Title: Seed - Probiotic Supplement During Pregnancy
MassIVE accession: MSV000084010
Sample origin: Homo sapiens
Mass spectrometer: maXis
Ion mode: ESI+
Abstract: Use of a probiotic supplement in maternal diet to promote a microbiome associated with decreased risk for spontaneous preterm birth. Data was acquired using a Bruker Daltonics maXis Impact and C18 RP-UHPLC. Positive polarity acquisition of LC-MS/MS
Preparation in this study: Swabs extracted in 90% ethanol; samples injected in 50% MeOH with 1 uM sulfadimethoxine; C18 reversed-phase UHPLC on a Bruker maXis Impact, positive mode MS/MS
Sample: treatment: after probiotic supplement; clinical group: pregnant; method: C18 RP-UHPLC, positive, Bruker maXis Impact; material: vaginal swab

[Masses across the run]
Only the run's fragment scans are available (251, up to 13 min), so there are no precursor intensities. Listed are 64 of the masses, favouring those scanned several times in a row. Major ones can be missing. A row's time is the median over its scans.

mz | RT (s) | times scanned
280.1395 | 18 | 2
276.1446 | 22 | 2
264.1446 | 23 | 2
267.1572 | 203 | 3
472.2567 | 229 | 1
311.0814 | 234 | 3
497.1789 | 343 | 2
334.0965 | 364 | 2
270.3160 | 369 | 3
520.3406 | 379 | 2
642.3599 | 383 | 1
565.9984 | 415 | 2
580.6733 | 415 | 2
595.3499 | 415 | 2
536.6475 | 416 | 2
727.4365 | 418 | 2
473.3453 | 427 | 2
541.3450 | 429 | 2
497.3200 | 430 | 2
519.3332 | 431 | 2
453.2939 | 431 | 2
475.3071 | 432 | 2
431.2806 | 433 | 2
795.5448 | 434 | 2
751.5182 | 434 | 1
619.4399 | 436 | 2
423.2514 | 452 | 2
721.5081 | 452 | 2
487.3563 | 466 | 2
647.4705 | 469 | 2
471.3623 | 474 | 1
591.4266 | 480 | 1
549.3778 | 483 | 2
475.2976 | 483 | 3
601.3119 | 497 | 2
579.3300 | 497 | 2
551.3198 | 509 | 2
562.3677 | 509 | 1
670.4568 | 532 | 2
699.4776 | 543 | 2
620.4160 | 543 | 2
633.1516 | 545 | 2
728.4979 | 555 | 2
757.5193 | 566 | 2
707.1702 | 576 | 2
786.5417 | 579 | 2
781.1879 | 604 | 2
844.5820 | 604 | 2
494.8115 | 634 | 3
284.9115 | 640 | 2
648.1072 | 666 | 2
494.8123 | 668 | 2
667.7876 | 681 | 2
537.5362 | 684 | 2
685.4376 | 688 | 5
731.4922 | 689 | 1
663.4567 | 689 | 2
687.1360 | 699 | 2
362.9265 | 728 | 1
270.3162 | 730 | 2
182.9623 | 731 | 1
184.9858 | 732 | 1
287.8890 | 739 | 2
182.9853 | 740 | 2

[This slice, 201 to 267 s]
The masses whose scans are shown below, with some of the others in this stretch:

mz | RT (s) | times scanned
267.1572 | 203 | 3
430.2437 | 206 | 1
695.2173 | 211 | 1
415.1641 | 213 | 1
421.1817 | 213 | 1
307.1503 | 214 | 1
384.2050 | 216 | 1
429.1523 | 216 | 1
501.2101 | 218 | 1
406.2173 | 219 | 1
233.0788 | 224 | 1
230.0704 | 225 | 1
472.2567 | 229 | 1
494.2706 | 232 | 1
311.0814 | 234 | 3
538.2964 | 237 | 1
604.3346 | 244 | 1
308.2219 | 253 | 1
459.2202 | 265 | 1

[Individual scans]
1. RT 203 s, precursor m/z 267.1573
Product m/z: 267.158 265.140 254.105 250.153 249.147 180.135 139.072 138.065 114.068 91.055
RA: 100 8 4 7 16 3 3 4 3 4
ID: Tentatively Brassylic acid, O=C(O)CCCCCCCCCCCC(=O)O or a related isomer (C13H24O4, [M+Na]+).
Ranked candidates for C13H24O4 [M+Na]+:
- Brassylic acid, O=C(O)CCCCCCCCCCCC(=O)O (0.38)
- 7-Megastigmene-3,5,6,9-tetraol, CC(O)C=CC1(O)C(C)(C)CC(O)CC1(C)O (0.03)
- other (0.59)
Assigned peaks:
- 267.158 C13H24NaO4+ (precursor)
- 249.147 C13H22NaO3+ (H2O lost)
- 139.072 C6H12NaO2+
- 91.055 C7H7+

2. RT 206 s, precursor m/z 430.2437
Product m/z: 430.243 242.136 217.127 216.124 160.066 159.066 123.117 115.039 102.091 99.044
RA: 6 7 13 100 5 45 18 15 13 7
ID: Likely COC(=O)CCC(=O)OCCN1C(C)(C)CC(OC(=O)CCC(=O)OC)CC1(C)C (C21H35NO8, [M+H]+). Class: Carboxylic acids and derivatives.
Ranked candidates for C21H35NO8 [M+H]+:
- COC(=O)CCC(=O)OCCN1C(C)(C)CC(OC(=O)CCC(=O)OC)CC1(C)C (0.78)
- other (0.22)
Assigned peaks:
- 430.243 C21H36NO8+ (precursor)
- 216.124 C10H18NO4+
- 159.066 C7H11O4+ from *CCOC(=O)CCC(=O)OC
- 123.117 C9H15+
- 115.039 C5H7O3+ from *C(=O)CCC(=O)OC
- 102.091 C5H12NO+
- 99.044 C5H7O2+

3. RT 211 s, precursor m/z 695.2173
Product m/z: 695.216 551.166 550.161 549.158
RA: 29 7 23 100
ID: Losses from the precursor: C6H10O4 to 549.158. Candidate ion formulas, none certain: C30H40NaO17+, score 0.14.

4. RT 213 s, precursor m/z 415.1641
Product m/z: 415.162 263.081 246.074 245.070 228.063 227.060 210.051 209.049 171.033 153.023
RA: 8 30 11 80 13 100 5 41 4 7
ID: Likely metal adduct ion. This scan alone may not settle the call.

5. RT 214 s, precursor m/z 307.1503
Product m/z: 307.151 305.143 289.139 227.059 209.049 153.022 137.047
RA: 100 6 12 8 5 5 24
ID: Ion formula probably C15H24NaO5+. This scan alone may not settle the call.

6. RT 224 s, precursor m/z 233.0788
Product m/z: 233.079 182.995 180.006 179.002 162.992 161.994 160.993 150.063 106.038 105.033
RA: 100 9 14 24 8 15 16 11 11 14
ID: Ion formula C11H14NaO4+; adduct and structure open.

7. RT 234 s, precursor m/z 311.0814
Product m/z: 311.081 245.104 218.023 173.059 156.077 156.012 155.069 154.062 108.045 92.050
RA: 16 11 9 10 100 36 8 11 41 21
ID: Likely Sulfadimethoxine, COc1cc(NS(=O)(=O)c2ccc(N)cc2)nc(OC)n1 (C12H14N4O4S, [M+H]+). Class: Benzene and substituted derivatives.
Ranked candidates for C12H14N4O4S [M+H]+:
- Sulfadimethoxine, COc1cc(NS(=O)(=O)c2ccc(N)cc2)nc(OC)n1 (0.79)
- sulphamoprine, COc1cc(OC)nc(NS(=O)(=O)c2ccc(N)cc2)n1 (0.09)
- Sulfadoxine, COc1ncnc(NS(=O)(=O)c2ccc(N)cc2)c1OC (0.05)
- other (0.07)
Assigned peaks:
- 311.081 C12H15N4O4S+ (precursor)
- 245.104 C12H13N4O2+ (H2O2S lost)
- 218.023 C6H8N3O4S+ from *S(=O)(=O)Nc1cc(OC)nc(OC)n1
- 156.077 C6H10N3O2+ from *Nc1cc(OC)nc(OC)n1
- 156.012 C6H6NO2S+ from *S(=O)(=O)c1ccc(N)cc1
- 154.062 C6H8N3O2+ from *Nc1cc(OC)nc(OC)n1
- 108.045 C6H6NO+
- 92.050 C6H6N+ from *c1ccc(N)cc1

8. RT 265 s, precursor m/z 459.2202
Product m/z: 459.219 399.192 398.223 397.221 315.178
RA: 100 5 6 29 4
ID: Ion C20H36NaO10+, likely [M+Na]+ of C20H36O10; structure open. This scan alone may not settle the call.
Assigned peaks:
- 459.219 C20H36NaO10+ (precursor)
- 397.221 C19H34NaO7+ (CH2O3 lost)

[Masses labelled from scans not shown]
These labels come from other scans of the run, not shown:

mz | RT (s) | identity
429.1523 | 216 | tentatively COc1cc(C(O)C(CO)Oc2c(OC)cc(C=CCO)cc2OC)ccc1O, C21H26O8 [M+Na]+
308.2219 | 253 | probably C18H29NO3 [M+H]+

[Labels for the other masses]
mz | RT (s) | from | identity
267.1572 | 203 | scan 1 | tentatively Brassylic acid or an isomer, C13H24O4 [M+Na]+, usually a lab contaminant
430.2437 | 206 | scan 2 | likely COC(=O)CCC(=O)OCCN1C(C)(C)CC(OC(=O)CCC(=O)OC)CC1(C)C, C21H35NO8 [M+H]+, usually a lab contaminant
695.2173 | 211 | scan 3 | not assigned
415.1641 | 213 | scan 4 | probably a metal adduct ion
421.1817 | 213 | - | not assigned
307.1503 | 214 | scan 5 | tentatively C15H24NaO5+
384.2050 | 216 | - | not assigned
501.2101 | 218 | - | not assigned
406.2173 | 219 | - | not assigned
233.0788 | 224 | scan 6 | probably C11H14NaO4+
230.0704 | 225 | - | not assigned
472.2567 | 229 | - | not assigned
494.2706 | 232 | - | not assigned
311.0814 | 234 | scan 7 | likely Sulfadimethoxine, C12H14N4O4S [M+H]+, often an added standard
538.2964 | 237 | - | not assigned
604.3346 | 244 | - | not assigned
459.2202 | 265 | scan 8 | probably C20H36O10 [M+Na]+